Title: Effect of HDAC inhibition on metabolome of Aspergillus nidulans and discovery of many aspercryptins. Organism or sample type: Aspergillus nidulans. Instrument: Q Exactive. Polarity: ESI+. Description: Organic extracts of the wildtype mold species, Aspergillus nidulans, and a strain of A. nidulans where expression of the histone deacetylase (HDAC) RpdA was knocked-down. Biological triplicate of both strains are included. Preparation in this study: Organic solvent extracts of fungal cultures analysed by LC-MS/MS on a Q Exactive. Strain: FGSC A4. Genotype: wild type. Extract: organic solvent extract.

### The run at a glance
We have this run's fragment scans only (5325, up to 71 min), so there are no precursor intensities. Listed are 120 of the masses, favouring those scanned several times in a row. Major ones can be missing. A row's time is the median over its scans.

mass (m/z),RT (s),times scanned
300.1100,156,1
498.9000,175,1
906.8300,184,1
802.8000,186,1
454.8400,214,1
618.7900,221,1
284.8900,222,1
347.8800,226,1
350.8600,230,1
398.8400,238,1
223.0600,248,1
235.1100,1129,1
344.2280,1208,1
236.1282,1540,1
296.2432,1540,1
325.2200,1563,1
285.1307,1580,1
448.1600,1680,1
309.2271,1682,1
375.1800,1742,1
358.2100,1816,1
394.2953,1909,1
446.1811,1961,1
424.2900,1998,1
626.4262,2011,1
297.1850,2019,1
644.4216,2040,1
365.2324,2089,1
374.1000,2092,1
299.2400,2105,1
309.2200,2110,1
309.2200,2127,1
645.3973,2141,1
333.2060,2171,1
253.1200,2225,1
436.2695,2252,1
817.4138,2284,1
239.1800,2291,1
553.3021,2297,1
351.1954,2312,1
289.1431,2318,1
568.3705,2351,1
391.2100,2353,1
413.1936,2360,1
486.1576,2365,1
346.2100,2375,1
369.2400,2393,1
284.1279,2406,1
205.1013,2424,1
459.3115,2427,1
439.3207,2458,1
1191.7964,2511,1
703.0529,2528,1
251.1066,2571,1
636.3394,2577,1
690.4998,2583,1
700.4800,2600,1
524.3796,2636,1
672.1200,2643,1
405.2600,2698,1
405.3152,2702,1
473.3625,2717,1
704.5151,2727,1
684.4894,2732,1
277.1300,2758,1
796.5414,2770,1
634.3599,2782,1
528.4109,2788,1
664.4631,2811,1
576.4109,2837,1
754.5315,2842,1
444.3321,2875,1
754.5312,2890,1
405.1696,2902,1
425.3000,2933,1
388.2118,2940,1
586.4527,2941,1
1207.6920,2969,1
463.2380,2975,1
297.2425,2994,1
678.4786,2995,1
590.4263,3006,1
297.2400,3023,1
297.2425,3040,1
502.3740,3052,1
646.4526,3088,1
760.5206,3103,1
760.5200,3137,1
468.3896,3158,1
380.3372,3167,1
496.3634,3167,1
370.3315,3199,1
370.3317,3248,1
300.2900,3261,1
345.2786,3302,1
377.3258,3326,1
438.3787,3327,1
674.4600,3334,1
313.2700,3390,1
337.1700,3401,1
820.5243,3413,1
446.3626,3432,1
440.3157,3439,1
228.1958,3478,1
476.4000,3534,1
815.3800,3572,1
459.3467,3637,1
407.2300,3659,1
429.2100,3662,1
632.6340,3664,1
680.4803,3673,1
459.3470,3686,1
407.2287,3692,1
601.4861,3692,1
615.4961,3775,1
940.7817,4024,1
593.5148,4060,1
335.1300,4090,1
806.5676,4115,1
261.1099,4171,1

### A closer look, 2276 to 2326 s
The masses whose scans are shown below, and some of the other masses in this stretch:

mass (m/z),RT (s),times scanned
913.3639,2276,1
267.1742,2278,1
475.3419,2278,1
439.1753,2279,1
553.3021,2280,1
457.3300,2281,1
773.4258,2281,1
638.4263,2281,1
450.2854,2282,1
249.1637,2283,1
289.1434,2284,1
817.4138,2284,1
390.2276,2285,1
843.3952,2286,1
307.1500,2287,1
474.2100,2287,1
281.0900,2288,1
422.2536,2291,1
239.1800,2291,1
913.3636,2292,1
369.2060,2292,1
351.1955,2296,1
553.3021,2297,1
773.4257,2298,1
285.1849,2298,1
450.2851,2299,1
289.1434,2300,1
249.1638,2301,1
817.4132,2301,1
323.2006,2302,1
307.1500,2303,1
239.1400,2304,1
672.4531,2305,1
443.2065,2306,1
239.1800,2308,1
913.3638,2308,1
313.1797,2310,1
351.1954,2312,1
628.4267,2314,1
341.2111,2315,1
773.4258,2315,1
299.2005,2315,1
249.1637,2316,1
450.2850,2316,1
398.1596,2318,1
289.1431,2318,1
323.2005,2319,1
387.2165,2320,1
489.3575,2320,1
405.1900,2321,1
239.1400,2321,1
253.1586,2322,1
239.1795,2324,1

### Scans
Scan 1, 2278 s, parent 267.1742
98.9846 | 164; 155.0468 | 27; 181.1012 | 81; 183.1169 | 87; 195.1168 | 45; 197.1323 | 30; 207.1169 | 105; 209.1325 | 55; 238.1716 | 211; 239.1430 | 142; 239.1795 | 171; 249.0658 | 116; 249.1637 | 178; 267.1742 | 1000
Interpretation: The ion is C19H23O+. Confidence 0.99.
Fragment ions:
  181.1012: C14H13+ (C5H10O lost)
  183.1169: C14H15+ (C5H8O lost)
  195.1168: C15H15+ (C4H8O lost)
  197.1323: C15H17+ (C4H6O lost)
  207.1169: C16H15+ (C3H8O lost)
  209.1325: C16H17+ (C3H6O lost)
  238.1716: C18H22+•
  239.1430: C17H19O+ (C2H4 lost)
  239.1795: C18H23+ (CO lost)
  249.1637: C19H21+ (H2O lost)
  267.1742: C19H23O+ precursor

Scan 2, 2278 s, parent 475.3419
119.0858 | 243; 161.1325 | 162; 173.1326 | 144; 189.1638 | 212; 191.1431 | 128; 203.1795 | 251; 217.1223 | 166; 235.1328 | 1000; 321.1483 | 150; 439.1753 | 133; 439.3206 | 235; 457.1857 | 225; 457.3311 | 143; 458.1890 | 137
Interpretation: The ion is C29H47O5+. Confidence 0.98.
Fragment ions:
  119.0858: C9H11+
  161.1325: C12H17+
  173.1326: C13H17+
  189.1638: C14H21+
  191.1431: C13H19O+
  203.1795: C15H23+
  217.1223: C14H17O2+
  235.1328: C14H19O3+
  439.3206: C29H43O3+ (2 H2O lost)
  457.3311: C29H45O4+ (H2O lost)

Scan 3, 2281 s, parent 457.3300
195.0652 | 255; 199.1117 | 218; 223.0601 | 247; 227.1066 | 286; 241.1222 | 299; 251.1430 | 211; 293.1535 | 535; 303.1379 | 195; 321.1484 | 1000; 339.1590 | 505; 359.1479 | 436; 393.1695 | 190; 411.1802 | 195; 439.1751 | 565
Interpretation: Tentative composition C29H45O4+. This ion alone may not settle the call. Some main peaks are unassigned, so the spectrum may be mixed.

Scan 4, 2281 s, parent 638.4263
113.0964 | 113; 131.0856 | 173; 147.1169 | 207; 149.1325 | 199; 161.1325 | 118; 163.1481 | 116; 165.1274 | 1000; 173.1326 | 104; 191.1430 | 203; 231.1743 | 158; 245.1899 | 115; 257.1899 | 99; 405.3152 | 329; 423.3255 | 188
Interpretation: Tentative composition C35H60NO9+. Confidence 0.65.
Fragment ions:
  113.0964: C7H13O+
  131.0856: C10H11+
  147.1169: C11H15+
  149.1325: C11H17+
  161.1325: C12H17+
  163.1481: C12H19+
  165.1274: C11H17O+
  173.1326: C13H17+
  191.1430: C13H19O+
  231.1743: C16H23O+
  245.1899: C17H25O+
  257.1899: C18H25O+

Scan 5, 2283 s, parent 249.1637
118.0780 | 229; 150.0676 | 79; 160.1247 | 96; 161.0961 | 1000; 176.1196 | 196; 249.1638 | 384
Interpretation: Tentative composition C19H21+. Possibly formed in the source. Some main peaks are unassigned, so the spectrum may be mixed.

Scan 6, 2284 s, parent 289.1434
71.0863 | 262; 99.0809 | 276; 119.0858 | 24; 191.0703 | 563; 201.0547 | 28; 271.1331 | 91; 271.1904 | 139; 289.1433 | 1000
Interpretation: The ion is C17H21O4+. Confidence 1.00.
Fragment ions:
  71.0863: C5H11+
  99.0809: C6H11O+
  119.0858: C9H11+
  191.0703: C11H11O3+ (C6H10O lost)
  201.0547: C12H9O3+ (C5H12O lost)
  271.1331: C17H19O3+ (H2O lost)
  289.1433: C17H21O4+ precursor

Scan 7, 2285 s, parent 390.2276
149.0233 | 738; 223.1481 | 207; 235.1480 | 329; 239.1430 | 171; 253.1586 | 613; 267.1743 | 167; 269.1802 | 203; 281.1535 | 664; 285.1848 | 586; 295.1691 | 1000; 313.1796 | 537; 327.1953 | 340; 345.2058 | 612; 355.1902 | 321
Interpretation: Ion C22H32NO5+, likely [M+NH4]+ of C22H28O5; structure open. Confidence 0.90. Likely class: Prenol lipids.
Fragment ions:
  149.0233: C8H5O3+
  223.1481: C17H19+
  239.1430: C17H19O+
  253.1586: C18H21O+
  267.1743: C19H23O+
  281.1535: C19H21O2+
  285.1848: C19H25O2+
  295.1691: C20H23O2+
  313.1796: C20H25O3+ (C2H7NO2 lost)
  327.1953: C21H27O3+ (CH5NO2 lost)
  345.2058: C21H29O4+ (CH3NO lost)
  355.1902: C22H27O4+ (H2O + NH3 lost)

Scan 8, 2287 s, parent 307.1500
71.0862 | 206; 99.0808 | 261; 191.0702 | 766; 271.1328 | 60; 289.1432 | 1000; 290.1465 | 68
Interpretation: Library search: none. No confident formula. By mass alone: 99.0808 C6H11O+, 71.0862 C5H11+.

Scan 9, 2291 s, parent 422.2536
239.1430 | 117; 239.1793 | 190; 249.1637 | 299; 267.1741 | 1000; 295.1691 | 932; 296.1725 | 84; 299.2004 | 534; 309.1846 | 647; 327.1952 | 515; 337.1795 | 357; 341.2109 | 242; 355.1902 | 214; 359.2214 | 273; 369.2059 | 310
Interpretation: Ion C23H36NO6+, likely [M+NH4]+ of C23H32O6; structure open. Confidence 0.98.
Fragment ions:
  239.1793: C18H23+
  295.1691: C20H23O2+
  299.2004: C20H27O2+
  309.1846: C21H25O2+
  327.1952: C21H27O3+
  341.2109: C22H29O3+
  355.1902: C22H27O4+
  359.2214: C22H31O4+ (CH5NO2 lost)
  369.2059: C23H29O4+ (2 H2O + NH3 lost)

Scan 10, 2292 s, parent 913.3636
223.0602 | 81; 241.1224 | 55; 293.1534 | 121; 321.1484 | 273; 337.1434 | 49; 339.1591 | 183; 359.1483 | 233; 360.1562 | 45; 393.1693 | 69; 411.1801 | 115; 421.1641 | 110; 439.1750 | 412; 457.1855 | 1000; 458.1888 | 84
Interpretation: The ion is C50H57O16+. Confidence 0.93.
Fragment ions:
  223.0602: C11H11O5+
  241.1224: C16H17O2+
  293.1534: C20H21O2+
  321.1484: C21H21O3+
  337.1434: C21H21O4+
  339.1591: C21H23O4+
  393.1693: C24H25O5+
  411.1801: C24H27O6+
  439.1750: C25H27O7+
  457.1855: C25H29O8+

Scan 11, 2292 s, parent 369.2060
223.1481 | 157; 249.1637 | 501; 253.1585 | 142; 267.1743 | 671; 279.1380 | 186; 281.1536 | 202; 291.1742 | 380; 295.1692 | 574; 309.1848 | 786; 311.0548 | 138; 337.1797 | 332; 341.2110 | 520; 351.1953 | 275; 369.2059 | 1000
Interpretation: The ion is C23H29O4+. Confidence 1.00.
Fragment ions:
  223.1481: C17H19+
  249.1637: C19H21+
  253.1585: C18H21O+
  267.1743: C19H23O+
  279.1380: C19H19O2+ (C4H10O2 lost)
  281.1536: C19H21O2+ (C4H8O2 lost)
  291.1742: C21H23O+ (C2H6O3 lost)
  295.1692: C20H23O2+ (C3H6O2 lost)
  309.1848: C21H25O2+ (C2H4O2 lost)
  337.1797: C22H25O3+ (CH4O lost)
  341.2110: C22H29O3+ (CO lost)
  351.1953: C23H27O3+ (H2O lost)
  369.2059: C23H29O4+ precursor

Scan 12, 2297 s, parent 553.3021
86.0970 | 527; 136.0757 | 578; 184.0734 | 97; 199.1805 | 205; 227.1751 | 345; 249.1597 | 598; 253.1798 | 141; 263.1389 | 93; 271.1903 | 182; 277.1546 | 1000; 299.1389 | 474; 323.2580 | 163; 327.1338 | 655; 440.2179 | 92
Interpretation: The ion is C30H41N4O6+. Confidence 0.99. Likely class: Carboxylic acids and derivatives.
Fragment ions:
  86.0970: C5H12N+
  136.0757: C8H10NO+
  199.1805: C11H23N2O+
  227.1751: C12H23N2O2+
  249.1597: C14H21N2O2+
  253.1798: C15H25O3+
  263.1389: C14H19N2O3+
  271.1903: C15H27O4+
  277.1546: C15H21N2O3+
  299.1389: C17H19N2O3+
  327.1338: C18H19N2O4+
  440.2179: C24H30N3O5+

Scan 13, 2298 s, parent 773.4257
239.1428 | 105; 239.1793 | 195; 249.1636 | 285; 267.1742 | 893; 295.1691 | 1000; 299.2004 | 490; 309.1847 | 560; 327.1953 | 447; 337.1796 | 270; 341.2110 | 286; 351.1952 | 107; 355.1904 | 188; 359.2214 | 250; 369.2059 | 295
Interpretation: Tentative composition C46H61O10+. This ion alone may not settle the call. Confidence 0.60.
Fragment ions:
  239.1428: C17H19O+
  239.1793: C18H23+
  249.1636: C19H21+
  267.1742: C19H23O+
  295.1691: C20H23O2+
  299.2004: C20H27O2+
  309.1847: C21H25O2+
  327.1953: C21H27O3+
  337.1796: C22H25O3+
  341.2110: C22H29O3+
  351.1952: C23H27O3+
  355.1904: C22H27O4+
  359.2214: C22H31O4+
  369.2059: C23H29O4+

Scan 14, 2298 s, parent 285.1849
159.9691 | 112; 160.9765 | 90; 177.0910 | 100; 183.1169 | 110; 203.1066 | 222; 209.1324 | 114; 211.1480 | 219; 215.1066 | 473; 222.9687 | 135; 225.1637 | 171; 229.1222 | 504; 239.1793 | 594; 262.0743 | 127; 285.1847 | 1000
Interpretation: The ion is C19H25O2+. Confidence 1.00.
Fragment ions:
  177.0910: C11H13O2+
  183.1169: C14H15+
  203.1066: C13H15O2+ (C6H10 lost)
  209.1324: C16H17+ (C3H8O2 lost)
  211.1480: C16H19+ (C3H6O2 lost)
  215.1066: C14H15O2+ (C5H10 lost)
  225.1637: C17H21+ (C2H4O2 lost)
  229.1222: C15H17O2+ (C4H8 lost)
  239.1793: C18H23+ (CH2O2 lost)
  285.1847: C19H25O2+ precursor

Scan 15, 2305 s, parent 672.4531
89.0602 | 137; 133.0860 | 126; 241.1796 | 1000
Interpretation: Ion C32H66NO13+, likely [M+NH4]+ of C32H62O13; structure open. Confidence 0.97.
Fragment ions:
  89.0602: C4H9O2+
  133.0860: C6H13O3+
  241.1796: C14H25O3+

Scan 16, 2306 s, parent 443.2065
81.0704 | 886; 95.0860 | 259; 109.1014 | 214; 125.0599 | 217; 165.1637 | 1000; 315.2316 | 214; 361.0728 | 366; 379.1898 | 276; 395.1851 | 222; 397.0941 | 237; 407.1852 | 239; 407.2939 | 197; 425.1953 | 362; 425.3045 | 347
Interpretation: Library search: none. No confident formula. By mass alone: 165.1637 C12H21+, 125.0599 C7H9O2+, 109.1014 C8H13+, 95.0860 C7H11+, 81.0704 C6H9+.

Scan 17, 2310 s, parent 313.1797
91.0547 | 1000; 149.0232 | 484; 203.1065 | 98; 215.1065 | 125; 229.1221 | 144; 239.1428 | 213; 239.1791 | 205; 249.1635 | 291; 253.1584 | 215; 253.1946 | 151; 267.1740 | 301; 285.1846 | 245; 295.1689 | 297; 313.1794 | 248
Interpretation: Ion C20H25O3+, likely [M+H]+ of C20H24O3; structure open. Confidence 0.77.
Fragment ions:
  91.0547: C7H7+
  149.0232: C8H5O3+
  203.1065: C13H15O2+
  215.1065: C14H15O2+ (C6H10O lost)
  229.1221: C15H17O2+ (C5H8O lost)
  239.1428: C17H19O+ (C3H6O2 lost)
  239.1791: C18H23+ (C2H2O3 lost)
  249.1635: C19H21+ (CH2O2 + H2O lost)
  253.1584: C18H21O+ (C2H4O2 lost)
  313.1794: C20H25O3+ precursor

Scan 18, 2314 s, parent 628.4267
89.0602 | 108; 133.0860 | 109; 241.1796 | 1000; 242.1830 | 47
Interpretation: Ion C30H62NO12+, likely [M+NH4]+ of C30H58O12; structure open. Confidence 0.85.
Fragment ions:
  89.0602: C4H9O2+
  133.0860: C6H13O3+
  241.1796: C14H25O3+

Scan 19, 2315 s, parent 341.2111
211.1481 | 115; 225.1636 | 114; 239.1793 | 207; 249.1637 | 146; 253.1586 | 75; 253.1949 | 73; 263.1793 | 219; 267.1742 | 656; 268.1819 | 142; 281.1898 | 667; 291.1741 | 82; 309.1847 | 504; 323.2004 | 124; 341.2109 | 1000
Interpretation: The ion is C22H29O3+. Confidence 1.00.
Fragment ions:
  211.1481: C16H19+
  225.1636: C17H21+
  239.1793: C18H23+
  249.1637: C19H21+ (C3H8O3 lost)
  253.1586: C18H21O+ (C4H8O2 lost)
  253.1949: C19H25+ (C3H4O3 lost)
  263.1793: C20H23+ (C2H6O3 lost)
  267.1742: C19H23O+ (C3H6O2 lost)
  268.1819: C19H24O+•
  281.1898: C20H25O+ (C2H4O2 lost)
  291.1741: C21H23O+
  309.1847: C21H25O2+ (CH4O lost)
  323.2004: C22H27O2+ (H2O lost)
  341.2109: C22H29O3+ precursor

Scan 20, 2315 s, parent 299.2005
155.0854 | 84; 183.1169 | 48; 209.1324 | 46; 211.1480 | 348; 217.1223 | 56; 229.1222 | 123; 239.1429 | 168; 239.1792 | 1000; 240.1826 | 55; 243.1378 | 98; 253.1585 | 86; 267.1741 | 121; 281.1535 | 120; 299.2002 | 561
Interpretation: The ion is C20H27O2+. Confidence 1.00.
Fragment ions:
  155.0854: C12H11+
  183.1169: C14H15+
  209.1324: C16H17+ (C4H10O2 lost)
  211.1480: C16H19+ (C4H8O2 lost)
  217.1223: C14H17O2+ (C6H10 lost)
  229.1222: C15H17O2+ (C5H10 lost)
  239.1429: C17H19O+ (C3H8O lost)
  239.1792: C18H23+ (C2H4O2 lost)
  243.1378: C16H19O2+ (C4H8 lost)
  253.1585: C18H21O+ (C2H6O lost)
  267.1741: C19H23O+ (CH4O lost)
  299.2002: C20H27O2+ precursor

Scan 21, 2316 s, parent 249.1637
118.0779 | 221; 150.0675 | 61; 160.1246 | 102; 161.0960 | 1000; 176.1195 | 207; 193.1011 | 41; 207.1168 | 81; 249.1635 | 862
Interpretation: Tentative composition C19H21+. Possibly formed in the source.

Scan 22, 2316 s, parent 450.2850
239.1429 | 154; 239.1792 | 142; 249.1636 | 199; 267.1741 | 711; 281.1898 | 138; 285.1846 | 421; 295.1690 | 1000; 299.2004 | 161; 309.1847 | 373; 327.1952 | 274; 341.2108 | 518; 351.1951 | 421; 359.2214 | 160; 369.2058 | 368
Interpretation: Ion C25H40NO6+, likely [M+NH4]+ of C25H36O6; structure open. Some main peaks are unassigned, so the spectrum may be mixed.

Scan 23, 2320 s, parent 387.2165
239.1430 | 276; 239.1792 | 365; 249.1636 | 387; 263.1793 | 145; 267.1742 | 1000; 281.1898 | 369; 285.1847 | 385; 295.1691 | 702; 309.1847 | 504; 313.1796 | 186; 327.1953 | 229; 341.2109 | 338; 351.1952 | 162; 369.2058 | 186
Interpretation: The ion is C23H31O5+. Confidence 1.00.
Fragment ions:
  239.1430: C17H19O+
  239.1792: C18H23+
  249.1636: C19H21+
  263.1793: C20H23+
  267.1742: C19H23O+
  281.1898: C20H25O+
  285.1847: C19H25O2+
  295.1691: C20H23O2+ (C3H8O3 lost)
  309.1847: C21H25O2+ (C2H6O3 lost)
  313.1796: C20H25O3+ (C3H6O2 lost)
  327.1953: C21H27O3+ (C2H4O2 lost)
  341.2109: C22H29O3+ (CH2O2 lost)
  351.1952: C23H27O3+ (2 H2O lost)
  369.2058: C23H29O4+ (H2O lost)

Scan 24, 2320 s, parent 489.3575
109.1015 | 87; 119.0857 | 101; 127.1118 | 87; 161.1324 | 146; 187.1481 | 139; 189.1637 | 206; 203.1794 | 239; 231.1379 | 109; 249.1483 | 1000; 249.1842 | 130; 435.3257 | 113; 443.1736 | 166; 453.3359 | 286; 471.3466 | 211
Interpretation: The ion is C30H49O5+. Confidence 1.00.
Fragment ions:
  109.1015: C8H13+
  119.0857: C9H11+
  127.1118: C8H15O+
  161.1324: C12H17+
  187.1481: C14H19+
  189.1637: C14H21+
  203.1794: C15H23+
  231.1379: C15H19O2+
  249.1483: C15H21O3+
  435.3257: C30H43O2+ (3 H2O lost)
  453.3359: C30H45O3+ (2 H2O lost)
  471.3466: C30H47O4+ (H2O lost)

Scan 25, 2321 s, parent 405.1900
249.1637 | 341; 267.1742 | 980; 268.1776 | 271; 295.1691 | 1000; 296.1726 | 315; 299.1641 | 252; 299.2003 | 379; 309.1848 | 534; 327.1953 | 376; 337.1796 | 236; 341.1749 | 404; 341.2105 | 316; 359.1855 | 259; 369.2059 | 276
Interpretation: Tentative composition C22H29O7+. Confidence 0.65.
Fragment ions:
  249.1637: C19H21+
  267.1742: C19H23O+
  295.1691: C20H23O2+
  299.1641: C19H23O3+
  299.2003: C20H27O2+
  309.1848: C21H25O2+ (CH4O5 lost)
  327.1953: C21H27O3+ (CH2O4 lost)
  341.1749: C21H25O4+ (CH2O2 + H2O lost)
  359.1855: C21H27O5+ (CH2O2 lost)

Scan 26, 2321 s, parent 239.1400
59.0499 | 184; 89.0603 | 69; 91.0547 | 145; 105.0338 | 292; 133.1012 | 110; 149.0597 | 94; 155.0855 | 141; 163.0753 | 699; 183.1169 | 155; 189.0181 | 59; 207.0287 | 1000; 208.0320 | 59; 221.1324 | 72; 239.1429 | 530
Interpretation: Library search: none. No confident formula. By mass alone: 133.1012 C10H13+, 91.0547 C7H7+, 89.0603 C4H9O2+.

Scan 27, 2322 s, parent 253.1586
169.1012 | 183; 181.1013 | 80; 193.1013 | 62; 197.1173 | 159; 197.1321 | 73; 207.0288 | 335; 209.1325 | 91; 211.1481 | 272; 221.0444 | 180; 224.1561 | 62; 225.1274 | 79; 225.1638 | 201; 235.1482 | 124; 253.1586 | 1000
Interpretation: The ion is C18H21O+. Confidence 1.00.
Fragment ions:
  169.1012: C13H13+ (C5H8O lost)
  181.1013: C14H13+ (C4H8O lost)
  193.1013: C15H13+ (C3H8O lost)
  197.1321: C15H17+ (C3H4O lost)
  209.1325: C16H17+ (C2H4O lost)
  211.1481: C16H19+ (C2H2O lost)
  224.1561: C17H20+•
  225.1274: C16H17O+ (C2H4 lost)
  225.1638: C17H21+ (CO lost)
  235.1482: C18H19+ (H2O lost)
  253.1586: C18H21O+ precursor

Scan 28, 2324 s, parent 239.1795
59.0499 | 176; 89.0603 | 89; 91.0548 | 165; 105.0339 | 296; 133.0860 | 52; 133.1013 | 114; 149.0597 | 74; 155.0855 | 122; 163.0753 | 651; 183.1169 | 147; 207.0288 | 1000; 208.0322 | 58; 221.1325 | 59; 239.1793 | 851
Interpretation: The ion is C18H23+. Possibly formed in the source. Some main peaks are unassigned, so the spectrum may be mixed.

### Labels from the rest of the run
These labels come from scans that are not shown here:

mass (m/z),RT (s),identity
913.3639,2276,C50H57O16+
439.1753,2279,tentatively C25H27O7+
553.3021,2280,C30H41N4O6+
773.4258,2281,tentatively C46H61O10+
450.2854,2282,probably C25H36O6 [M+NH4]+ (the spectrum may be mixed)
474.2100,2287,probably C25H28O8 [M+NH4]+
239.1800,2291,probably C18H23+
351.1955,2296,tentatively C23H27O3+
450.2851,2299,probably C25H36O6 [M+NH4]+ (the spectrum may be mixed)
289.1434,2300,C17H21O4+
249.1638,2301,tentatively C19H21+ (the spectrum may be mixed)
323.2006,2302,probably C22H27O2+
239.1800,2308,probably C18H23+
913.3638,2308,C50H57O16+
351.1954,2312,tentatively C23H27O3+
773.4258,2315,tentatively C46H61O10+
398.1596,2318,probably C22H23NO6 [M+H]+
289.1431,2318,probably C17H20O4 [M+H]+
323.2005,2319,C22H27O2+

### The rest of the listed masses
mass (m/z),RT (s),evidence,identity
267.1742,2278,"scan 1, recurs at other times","C19H23O+ (perhaps background, or a peak's tail)"
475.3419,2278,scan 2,C29H47O5+
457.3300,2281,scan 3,tentatively C29H45O4+ (the spectrum may be mixed)
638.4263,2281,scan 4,tentatively C35H60NO9+
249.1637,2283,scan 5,tentatively C19H21+ (the spectrum may be mixed)
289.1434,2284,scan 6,C17H21O4+
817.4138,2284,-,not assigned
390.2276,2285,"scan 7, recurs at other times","probably C22H28O5 [M+NH4]+ (perhaps background, or a peak's tail)"
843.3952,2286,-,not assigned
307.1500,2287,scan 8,not assigned
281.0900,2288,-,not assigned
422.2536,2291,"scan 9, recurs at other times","probably C23H32O6 [M+NH4]+ (perhaps background, or a peak's tail)"
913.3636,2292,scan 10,C50H57O16+
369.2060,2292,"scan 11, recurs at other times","C23H29O4+ (perhaps background, or a peak's tail)"
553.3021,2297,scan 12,C30H41N4O6+
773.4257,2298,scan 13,tentatively C46H61O10+
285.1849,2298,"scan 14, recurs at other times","C19H25O2+ (perhaps background, or a peak's tail)"
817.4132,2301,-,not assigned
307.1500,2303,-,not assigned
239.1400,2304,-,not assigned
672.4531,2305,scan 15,probably C32H62O13 [M+NH4]+
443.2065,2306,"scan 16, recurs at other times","not assigned (perhaps background, or a peak's tail)"
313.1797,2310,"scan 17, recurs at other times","probably C20H24O3 [M+H]+ (perhaps background, or a peak's tail)"
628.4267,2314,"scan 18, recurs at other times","probably C30H58O12 [M+NH4]+ (perhaps background, or a peak's tail)"
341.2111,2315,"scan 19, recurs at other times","C22H29O3+ (perhaps background, or a peak's tail)"
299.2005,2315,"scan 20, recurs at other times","C20H27O2+ (perhaps background, or a peak's tail)"
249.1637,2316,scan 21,tentatively C19H21+
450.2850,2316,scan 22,probably C25H36O6 [M+NH4]+ (the spectrum may be mixed)
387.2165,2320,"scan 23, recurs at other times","C23H31O5+ (perhaps background, or a peak's tail)"
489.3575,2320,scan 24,C30H49O5+
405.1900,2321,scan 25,tentatively C22H29O7+
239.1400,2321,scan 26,not assigned
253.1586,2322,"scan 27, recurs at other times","C18H21O+ (perhaps background, or a peak's tail)"
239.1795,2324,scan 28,probably C18H23+ (the spectrum may be mixed)